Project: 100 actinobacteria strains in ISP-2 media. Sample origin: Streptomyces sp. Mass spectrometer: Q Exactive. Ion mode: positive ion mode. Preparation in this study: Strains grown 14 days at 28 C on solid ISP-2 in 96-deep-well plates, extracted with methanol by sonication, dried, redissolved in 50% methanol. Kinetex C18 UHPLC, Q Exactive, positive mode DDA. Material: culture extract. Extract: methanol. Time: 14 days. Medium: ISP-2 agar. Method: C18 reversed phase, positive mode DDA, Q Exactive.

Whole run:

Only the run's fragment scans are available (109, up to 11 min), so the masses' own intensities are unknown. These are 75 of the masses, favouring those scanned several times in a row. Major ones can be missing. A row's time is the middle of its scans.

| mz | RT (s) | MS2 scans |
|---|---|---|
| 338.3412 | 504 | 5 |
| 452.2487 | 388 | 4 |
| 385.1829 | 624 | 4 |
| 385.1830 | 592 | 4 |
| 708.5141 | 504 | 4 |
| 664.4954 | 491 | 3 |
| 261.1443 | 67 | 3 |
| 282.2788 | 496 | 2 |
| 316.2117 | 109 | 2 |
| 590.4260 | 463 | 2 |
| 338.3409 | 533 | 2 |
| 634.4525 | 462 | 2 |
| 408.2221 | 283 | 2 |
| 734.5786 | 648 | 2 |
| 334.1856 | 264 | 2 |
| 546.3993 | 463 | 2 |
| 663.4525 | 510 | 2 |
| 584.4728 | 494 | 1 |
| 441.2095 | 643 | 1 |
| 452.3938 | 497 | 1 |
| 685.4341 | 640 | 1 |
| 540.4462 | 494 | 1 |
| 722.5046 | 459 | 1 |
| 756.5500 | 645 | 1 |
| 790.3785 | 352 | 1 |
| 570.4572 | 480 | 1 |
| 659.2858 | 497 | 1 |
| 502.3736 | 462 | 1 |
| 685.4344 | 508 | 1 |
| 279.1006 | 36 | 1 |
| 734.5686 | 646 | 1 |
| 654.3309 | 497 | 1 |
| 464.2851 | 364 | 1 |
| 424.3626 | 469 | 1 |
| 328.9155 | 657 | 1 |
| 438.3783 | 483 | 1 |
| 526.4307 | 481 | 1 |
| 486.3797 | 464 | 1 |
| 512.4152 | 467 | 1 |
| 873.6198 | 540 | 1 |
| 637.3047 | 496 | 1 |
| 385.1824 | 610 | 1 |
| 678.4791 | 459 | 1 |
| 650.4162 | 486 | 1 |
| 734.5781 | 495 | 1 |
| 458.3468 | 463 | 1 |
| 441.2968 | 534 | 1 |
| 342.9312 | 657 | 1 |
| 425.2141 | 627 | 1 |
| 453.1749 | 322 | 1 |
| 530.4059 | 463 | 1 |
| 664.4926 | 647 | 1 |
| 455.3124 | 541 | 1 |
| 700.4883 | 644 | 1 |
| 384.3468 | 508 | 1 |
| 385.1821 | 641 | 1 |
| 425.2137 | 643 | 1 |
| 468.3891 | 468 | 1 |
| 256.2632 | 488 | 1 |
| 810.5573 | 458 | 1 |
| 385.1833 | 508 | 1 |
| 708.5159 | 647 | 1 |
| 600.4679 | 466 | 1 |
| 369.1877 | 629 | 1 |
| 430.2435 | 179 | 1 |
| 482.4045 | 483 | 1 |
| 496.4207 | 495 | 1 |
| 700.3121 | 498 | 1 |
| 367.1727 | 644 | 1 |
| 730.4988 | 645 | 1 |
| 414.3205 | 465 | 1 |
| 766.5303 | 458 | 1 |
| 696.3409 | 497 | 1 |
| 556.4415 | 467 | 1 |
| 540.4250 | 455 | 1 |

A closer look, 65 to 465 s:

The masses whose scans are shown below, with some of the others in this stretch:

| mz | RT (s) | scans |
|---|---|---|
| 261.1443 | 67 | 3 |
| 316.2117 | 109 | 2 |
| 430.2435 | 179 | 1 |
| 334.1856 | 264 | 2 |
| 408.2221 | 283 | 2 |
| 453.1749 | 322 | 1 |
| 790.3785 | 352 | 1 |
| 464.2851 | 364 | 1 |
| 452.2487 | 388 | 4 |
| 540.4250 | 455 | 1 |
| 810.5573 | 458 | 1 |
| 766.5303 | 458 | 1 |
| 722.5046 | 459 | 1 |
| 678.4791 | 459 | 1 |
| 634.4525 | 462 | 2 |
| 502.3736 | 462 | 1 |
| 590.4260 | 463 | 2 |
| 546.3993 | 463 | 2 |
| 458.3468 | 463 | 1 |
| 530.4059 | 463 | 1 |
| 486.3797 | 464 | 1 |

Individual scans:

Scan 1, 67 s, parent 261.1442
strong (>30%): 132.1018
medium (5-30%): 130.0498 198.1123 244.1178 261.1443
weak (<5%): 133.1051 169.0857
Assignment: [M+H]+ of C11H20N2O5; a weak lead is gamma-Glutamylleucine, CC(C)CC(NC(=O)CCC(N)C(=O)O)C(=O)O or something close to it.
Peaks:
261.1443 precursor
244.1178 C11H18NO5+ (NH3 lost)
198.1123 C10H16NO3+ (CH5NO2 lost)
132.1018 C6H14NO2+
130.0498 C5H8NO3+

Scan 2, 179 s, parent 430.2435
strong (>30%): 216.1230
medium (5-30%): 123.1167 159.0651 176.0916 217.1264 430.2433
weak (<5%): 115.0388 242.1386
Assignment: [M+H]+ of C21H35NO8, probably COC(=O)CCC(=O)OCCN1C(C)(C)CC(OC(=O)CCC(=O)OC)CC1(C)C.
Peaks:
430.2433 precursor
242.1386 C12H20NO4+
216.1230 C10H18NO4+
176.0916 C7H14NO4+
159.0651 C7H11O4+ (*CCOC(=O)CCC(=O)OC)
123.1167 C9H15+
Ranked candidates for C21H35NO8 [M+H]+:
0.78 COC(=O)CCC(=O)OCCN1C(C)(C)CC(OC(=O)CCC(=O)OC)CC1(C)C
0.22 not listed

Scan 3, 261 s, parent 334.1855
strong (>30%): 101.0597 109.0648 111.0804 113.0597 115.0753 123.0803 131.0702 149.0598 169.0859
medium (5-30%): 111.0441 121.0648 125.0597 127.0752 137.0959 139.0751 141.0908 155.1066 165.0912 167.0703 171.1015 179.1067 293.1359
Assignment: Likely formula C15H24O7 ([M+NH4]+, ion C15H28NO7+). This scan alone may not settle the call.
Peaks:
179.1067 C11H15O2+
171.1015 C9H15O3+
169.0859 C9H13O3+
167.0703 C9H11O3+
165.0912 C10H13O2+
155.1066 C9H15O2+
149.0598 C9H9O2+
141.0908 C8H13O2+
139.0751 C8H11O2+
137.0959 C9H13O+
131.0702 C6H11O3+
127.0752 C7H11O2+
125.0597 C7H9O2+
123.0803 C8H11O+
121.0648 C8H9O+
115.0753 C6H11O2+
113.0597 C6H9O2+
111.0804 C7H11O+
111.0441 C6H7O2+
109.0648 C7H9O+
101.0597 C5H9O2+

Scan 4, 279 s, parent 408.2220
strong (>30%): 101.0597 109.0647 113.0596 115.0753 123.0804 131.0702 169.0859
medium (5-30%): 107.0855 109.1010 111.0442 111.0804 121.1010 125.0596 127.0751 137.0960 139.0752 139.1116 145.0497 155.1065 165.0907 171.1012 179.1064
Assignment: Likely formula C18H30O9 ([M+NH4]+, ion C18H34NO9+).
Peaks:
179.1064 C11H15O2+
171.1012 C9H15O3+
169.0859 C9H13O3+
165.0907 C10H13O2+
155.1065 C9H15O2+
145.0497 C6H9O4+
139.1116 C9H15O+
139.0752 C8H11O2+
137.0960 C9H13O+
131.0702 C6H11O3+
127.0751 C7H11O2+
125.0596 C7H9O2+
123.0804 C8H11O+
121.1010 C9H13+
115.0753 C6H11O2+
113.0596 C6H9O2+
111.0804 C7H11O+
111.0442 C6H7O2+
109.1010 C8H13+
109.0647 C7H9O+
107.0855 C8H11+
101.0597 C5H9O2+

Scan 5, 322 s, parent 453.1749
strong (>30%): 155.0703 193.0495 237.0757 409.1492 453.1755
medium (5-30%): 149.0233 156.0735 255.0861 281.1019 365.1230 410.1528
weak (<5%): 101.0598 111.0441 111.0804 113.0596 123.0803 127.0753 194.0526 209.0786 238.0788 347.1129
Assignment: [M+H]+ of C22H28O10; a weak lead is O=C1CCCCC(=O)OCCOCCOC(=O)c2cccc(c2)C(=O)OCCOCCO1 or something close to it. Class: Carboxylic acids and derivatives.
Peaks:
453.1755 precursor
409.1492 C20H25O9+ (C2H4O lost)
365.1230 C18H21O8+ (C4H8O2 lost)
281.1019 C14H17O6+
255.0861 C12H15O6+
237.0757 C12H13O5+
193.0495 C10H9O4+
155.0703 C8H11O3+
149.0233 C8H5O3+
111.0441 C6H7O2+

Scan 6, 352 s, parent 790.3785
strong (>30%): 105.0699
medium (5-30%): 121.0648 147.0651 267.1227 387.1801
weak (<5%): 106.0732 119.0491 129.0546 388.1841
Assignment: Ion formula probably C44H56NO12+. Another ion of the same compound would help confirm this.
Peaks:
387.1801 C22H27O6+
267.1227 C14H19O5+
147.0651 C6H11O4+
129.0546 C6H9O3+
121.0648 C8H9O+
105.0699 C8H9+

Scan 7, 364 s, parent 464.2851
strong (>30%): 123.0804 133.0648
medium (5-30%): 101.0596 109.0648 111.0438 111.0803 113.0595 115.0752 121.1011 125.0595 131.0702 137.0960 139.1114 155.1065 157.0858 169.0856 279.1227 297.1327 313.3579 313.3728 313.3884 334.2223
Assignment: Formula candidates: C22H42NO9+, score 0.39. Small ions: 121.1011 C9H13+.

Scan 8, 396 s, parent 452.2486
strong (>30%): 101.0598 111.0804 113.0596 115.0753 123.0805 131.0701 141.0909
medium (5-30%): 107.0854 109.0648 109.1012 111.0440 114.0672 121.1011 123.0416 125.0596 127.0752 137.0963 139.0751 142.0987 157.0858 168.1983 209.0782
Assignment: Ion formula probably C20H38NO10+.
Peaks:
157.0858 C8H13O3+
141.0909 C8H13O2+
139.0751 C8H11O2+
137.0963 C9H13O+
131.0701 C6H11O3+
127.0752 C7H11O2+
125.0596 C7H9O2+
123.0805 C8H11O+
121.1011 C9H13+
115.0753 C6H11O2+
113.0596 C6H9O2+
111.0804 C7H11O+
111.0440 C6H7O2+
109.1012 C8H13+
109.0648 C7H9O+
107.0854 C8H11+
101.0598 C5H9O2+

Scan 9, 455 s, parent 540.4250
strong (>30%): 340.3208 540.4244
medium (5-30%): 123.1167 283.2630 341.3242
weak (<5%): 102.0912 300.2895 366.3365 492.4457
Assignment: Likely formula C31H57NO6 ([M+H]+, ion C31H58NO6+).
Peaks:
540.4244 precursor
340.3208 C21H42NO2+
283.2630 C18H35O2+
123.1167 C9H15+
Ranked candidates for C31H57NO6 [M+H]+:
0.23 CCCCCCCCCCCCCCCC(=O)OCCN1C(C)(C)CC(OC(=O)CCC(=O)O)CC1(C)C (in silico)
0.77 not listed

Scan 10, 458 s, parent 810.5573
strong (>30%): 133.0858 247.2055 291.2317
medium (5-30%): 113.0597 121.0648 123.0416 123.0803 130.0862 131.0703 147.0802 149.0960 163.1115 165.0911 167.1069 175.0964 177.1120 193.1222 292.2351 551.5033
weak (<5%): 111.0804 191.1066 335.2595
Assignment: [M+NH4]+ of C41H76O14; a weak lead is CCCCCCCCCc1ccc(OCCOCCOCCOCCOCCOCCOCCOCCOCCOCCOCCOCCOCCO)cc1 or something close to it.
Peaks:
551.5033 C35H67O4+
335.2595 C21H35O3+
291.2317 C19H31O2+
247.2055 C17H27O+
193.1222 C12H17O2+
191.1066 C12H15O2+
177.1120 C8H17O4+
175.0964 C8H15O4+
167.1069 C10H15O2+
165.0911 C10H13O2+
163.1115 C11H15O+
149.0960 C10H13O+
147.0802 C10H11O+
133.0858 C6H13O3+
131.0703 C6H11O3+
123.0803 C8H11O+
121.0648 C8H9O+
113.0597 C6H9O2+
111.0804 C7H11O+
Ranked candidates for C41H76O14 [M+NH4]+:
0.38 CCCCCCCCCc1ccc(OCCOCCOCCOCCOCCOCCOCCOCCOCCOCCOCCOCCOCCO)cc1
0.06 CCC(C)CCC(CC)c1ccc(OCCOCCOCCOCCOCCOCCOCCOCCOCCOCCOCCOCCOCCO)cc1
0.05 CCCCCCC(C)(C)c1ccc(OCCOCCOCCOCCOCCOCCOCCOCCOCCOCCOCCOCCOCCO)cc1
0.04 CCCCCC(C)(CC)c1ccc(OCCOCCOCCOCCOCCOCCOCCOCCOCCOCCOCCOCCOCCO)cc1
0.47 not listed

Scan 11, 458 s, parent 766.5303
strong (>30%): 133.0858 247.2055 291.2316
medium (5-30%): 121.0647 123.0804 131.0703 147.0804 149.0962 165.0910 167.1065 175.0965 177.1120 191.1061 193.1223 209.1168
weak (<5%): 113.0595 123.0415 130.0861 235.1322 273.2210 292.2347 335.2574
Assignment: [M+NH4]+ of C39H72O13; a weak lead is CCCCCCCCCc1ccc(OCCOCCOCCOCCOCCOCCOCCOCCOCCOCCOCCOCCO)cc1 or something close to it. Class: Phenol ethers.
Peaks:
335.2574 C21H35O3+
291.2316 C19H31O2+
273.2210 C19H29O+
247.2055 C17H27O+
235.1322 C14H19O3+
209.1168 C12H17O3+
193.1223 C12H17O2+
191.1061 C12H15O2+
177.1120 C8H17O4+
175.0965 C8H15O4+
167.1065 C10H15O2+
165.0910 C10H13O2+
149.0962 C10H13O+
147.0804 C10H11O+
133.0858 C6H13O3+
131.0703 C6H11O3+
123.0804 C8H11O+
121.0647 C8H9O+
113.0595 C6H9O2+
Ranked candidates for C39H72O13 [M+NH4]+:
0.36 CCCCCCCCCc1ccc(OCCOCCOCCOCCOCCOCCOCCOCCOCCOCCOCCOCCO)cc1
0.04 CCC(C)CCC(CC)c1ccc(OCCOCCOCCOCCOCCOCCOCCOCCOCCOCCOCCOCCO)cc1
0.03 CCCCCCC(C)(C)c1ccc(OCCOCCOCCOCCOCCOCCOCCOCCOCCOCCOCCOCCO)cc1
0.57 not listed

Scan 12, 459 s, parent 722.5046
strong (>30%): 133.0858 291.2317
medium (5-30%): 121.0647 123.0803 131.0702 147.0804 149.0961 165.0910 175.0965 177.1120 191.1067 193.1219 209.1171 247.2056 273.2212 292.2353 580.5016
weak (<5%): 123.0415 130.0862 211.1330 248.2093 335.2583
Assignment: [M+NH4]+ of C37H68O12; a weak lead is CCCCCCCCCc1ccc(OCCOCCOCCOCCOCCOCCOCCOCCOCCOCCOCCO)cc1 or something close to it.
Peaks:
335.2583 C21H35O3+
291.2317 C19H31O2+
273.2212 C19H29O+
247.2056 C17H27O+
209.1171 C12H17O3+
193.1219 C12H17O2+
191.1067 C12H15O2+
177.1120 C8H17O4+
175.0965 C8H15O4+
165.0910 C10H13O2+
149.0961 C10H13O+
147.0804 C10H11O+
133.0858 C6H13O3+
131.0702 C6H11O3+
123.0803 C8H11O+
121.0647 C8H9O+
Ranked candidates for C37H68O12 [M+NH4]+:
0.39 CCCCCCCCCc1ccc(OCCOCCOCCOCCOCCOCCOCCOCCOCCOCCOCCO)cc1
0.05 CCCCCCC(C)(C)c1ccc(OCCOCCOCCOCCOCCOCCOCCOCCOCCOCCOCCO)cc1
0.05 CCC(C)CCC(CC)c1ccc(OCCOCCOCCOCCOCCOCCOCCOCCOCCOCCOCCO)cc1
0.04 CCCCCC(C)(CC)c1ccc(OCCOCCOCCOCCOCCOCCOCCOCCOCCOCCOCCO)cc1
0.47 not listed

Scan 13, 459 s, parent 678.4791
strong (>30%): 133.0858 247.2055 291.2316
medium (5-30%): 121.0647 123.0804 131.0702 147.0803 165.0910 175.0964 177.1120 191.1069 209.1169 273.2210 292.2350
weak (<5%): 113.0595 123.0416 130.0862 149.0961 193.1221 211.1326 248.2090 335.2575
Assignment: [M+NH4]+ of C35H64O11; a weak lead is CCCCCCCCCc1ccc(OCCOCCOCCOCCOCCOCCOCCOCCOCCOCCO)cc1 or something close to it. Class: Phenol ethers.
Peaks:
291.2316 C19H31O2+
273.2210 C19H29O+
247.2055 C17H27O+
209.1169 C12H17O3+
191.1069 C12H15O2+
177.1120 C8H17O4+
175.0964 C8H15O4+
165.0910 C10H13O2+
149.0961 C10H13O+
147.0803 C10H11O+
133.0858 C6H13O3+
131.0702 C6H11O3+
123.0804 C8H11O+
121.0647 C8H9O+
Ranked candidates for C35H64O11 [M+NH4]+:
0.20 CCCCCCCCCc1ccc(OCCOCCOCCOCCOCCOCCOCCOCCOCCOCCO)cc1
0.03 CCCCCC(C)(CC)c1ccc(OCCOCCOCCOCCOCCOCCOCCOCCOCCOCCO)cc1
0.77 not listed

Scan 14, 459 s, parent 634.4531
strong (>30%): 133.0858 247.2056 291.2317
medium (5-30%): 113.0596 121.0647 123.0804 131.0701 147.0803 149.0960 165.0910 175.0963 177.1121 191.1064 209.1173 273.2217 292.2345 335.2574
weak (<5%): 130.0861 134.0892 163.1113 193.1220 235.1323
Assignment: Tentatively Nonoxynol-9, CCCCCCCCCc1ccc(OCCOCCOCCOCCOCCOCCOCCOCCOCCO)cc1 (C33H60O10, [M+NH4]+). Class: Phenol ethers.
Peaks:
335.2574 C21H35O3+
291.2317 C19H31O2+
273.2217 C19H29O+
247.2056 C17H27O+
235.1323 C14H19O3+
209.1173 C12H17O3+
193.1220 C12H17O2+
191.1064 C12H15O2+
177.1121 C8H17O4+
175.0963 C8H15O4+
165.0910 C10H13O2+
163.1113 C11H15O+
149.0960 C10H13O+
147.0803 C10H11O+
133.0858 C6H13O3+
131.0701 C6H11O3+
123.0804 C8H11O+
121.0647 C8H9O+
113.0596 C6H9O2+
Ranked candidates for C33H60O10 [M+NH4]+:
0.51 Nonoxynol-9, CCCCCCCCCc1ccc(OCCOCCOCCOCCOCCOCCOCCOCCOCCO)cc1
0.07 CCC(C)CCC(CC)c1ccc(OCCOCCOCCOCCOCCOCCOCCOCCOCCO)cc1
0.06 CCC(C)CC(C)(CC)c1ccc(OCCOCCOCCOCCOCCOCCOCCOCCOCCO)cc1
0.05 CCCCCCC(C)(C)c1ccc(OCCOCCOCCOCCOCCOCCOCCOCCOCCO)cc1
0.31 not listed

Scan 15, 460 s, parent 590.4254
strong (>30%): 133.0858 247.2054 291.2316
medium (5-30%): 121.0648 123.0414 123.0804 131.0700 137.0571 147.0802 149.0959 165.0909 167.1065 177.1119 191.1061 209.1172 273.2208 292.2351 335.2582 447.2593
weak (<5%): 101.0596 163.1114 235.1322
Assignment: [M+NH4]+ of C31H56O9; a weak lead is CCCCCCCCCc1ccc(OCCOCCOCCOCCOCCOCCOCCOCCO)cc1 or something close to it.
Peaks:
447.2593 C22H39O9+
291.2316 C19H31O2+
273.2208 C19H29O+
247.2054 C17H27O+
235.1322 C14H19O3+
209.1172 C12H17O3+
191.1061 C12H15O2+
167.1065 C10H15O2+
165.0909 C10H13O2+
163.1114 C11H15O+
149.0959 C10H13O+
147.0802 C10H11O+
131.0700 C6H11O3+
123.0804 C8H11O+
121.0648 C8H9O+
101.0596 C5H9O2+
Ranked candidates for C31H56O9 [M+NH4]+:
0.32 CCCCCCCCCc1ccc(OCCOCCOCCOCCOCCOCCOCCOCCO)cc1
0.06 CCCCCCC(C)(C)c1ccc(OCCOCCOCCOCCOCCOCCOCCOCCO)cc1
0.04 CCC(C)CCC(CC)c1ccc(OCCOCCOCCOCCOCCOCCOCCOCCO)cc1
0.04 CCCCC(CCCC)c1ccc(OCCOCCOCCOCCOCCOCCOCCOCCO)cc1
0.03 CCCCCC(C)(CC)c1ccc(OCCOCCOCCOCCOCCOCCOCCOCCO)cc1
0.51 not listed

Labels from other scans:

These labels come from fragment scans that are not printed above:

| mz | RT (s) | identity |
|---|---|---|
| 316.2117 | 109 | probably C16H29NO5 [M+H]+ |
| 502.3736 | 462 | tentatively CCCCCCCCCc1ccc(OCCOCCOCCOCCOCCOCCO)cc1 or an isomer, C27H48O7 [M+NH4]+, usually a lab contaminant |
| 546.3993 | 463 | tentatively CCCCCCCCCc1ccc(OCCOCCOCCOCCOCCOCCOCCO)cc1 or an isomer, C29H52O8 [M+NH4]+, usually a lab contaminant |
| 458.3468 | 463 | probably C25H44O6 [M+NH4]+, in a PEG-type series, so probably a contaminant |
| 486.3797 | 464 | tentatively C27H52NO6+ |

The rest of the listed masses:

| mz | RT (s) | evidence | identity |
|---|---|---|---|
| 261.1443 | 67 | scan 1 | tentatively gamma-Glutamylleucine or an isomer, C11H20N2O5 [M+H]+ |
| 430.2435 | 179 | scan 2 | likely COC(=O)CCC(=O)OCCN1C(C)(C)CC(OC(=O)CCC(=O)OC)CC1(C)C, C21H35NO8 [M+H]+, usually a lab contaminant |
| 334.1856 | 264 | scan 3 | probably C15H24O7 [M+NH4]+ |
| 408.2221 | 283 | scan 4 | probably C18H30O9 [M+NH4]+ |
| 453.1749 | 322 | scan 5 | tentatively O=C1CCCCC(=O)OCCOCCOC(=O)c2cccc(c2)C(=O)OCCOCCO1 or an isomer, C22H28O10 [M+H]+, usually a lab contaminant |
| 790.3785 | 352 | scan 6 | tentatively C44H56NO12+ |
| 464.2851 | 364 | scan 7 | not assigned |
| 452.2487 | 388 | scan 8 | tentatively C20H38NO10+ |
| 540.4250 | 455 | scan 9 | probably C31H57NO6 [M+H]+ |
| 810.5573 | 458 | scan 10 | tentatively CCCCCCCCCc1ccc(OCCOCCOCCOCCOCCOCCOCCOCCOCCOCCOCCOCCOCCO)cc1 or an isomer, C41H76O14 [M+NH4]+, usually a lab contaminant |
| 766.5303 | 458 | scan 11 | tentatively CCCCCCCCCc1ccc(OCCOCCOCCOCCOCCOCCOCCOCCOCCOCCOCCOCCO)cc1 or an isomer, C39H72O13 [M+NH4]+, usually a lab contaminant |
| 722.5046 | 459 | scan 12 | tentatively CCCCCCCCCc1ccc(OCCOCCOCCOCCOCCOCCOCCOCCOCCOCCOCCO)cc1 or an isomer, C37H68O12 [M+NH4]+, usually a lab contaminant |
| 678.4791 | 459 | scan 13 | tentatively CCCCCCCCCc1ccc(OCCOCCOCCOCCOCCOCCOCCOCCOCCOCCO)cc1 or an isomer, C35H64O11 [M+NH4]+, usually a lab contaminant |
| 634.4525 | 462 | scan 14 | tentatively Nonoxynol-9, C33H60O10 [M+NH4]+, usually a lab contaminant |
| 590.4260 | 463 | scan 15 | tentatively CCCCCCCCCc1ccc(OCCOCCOCCOCCOCCOCCOCCOCCO)cc1 or an isomer, C31H56O9 [M+NH4]+, usually a lab contaminant |
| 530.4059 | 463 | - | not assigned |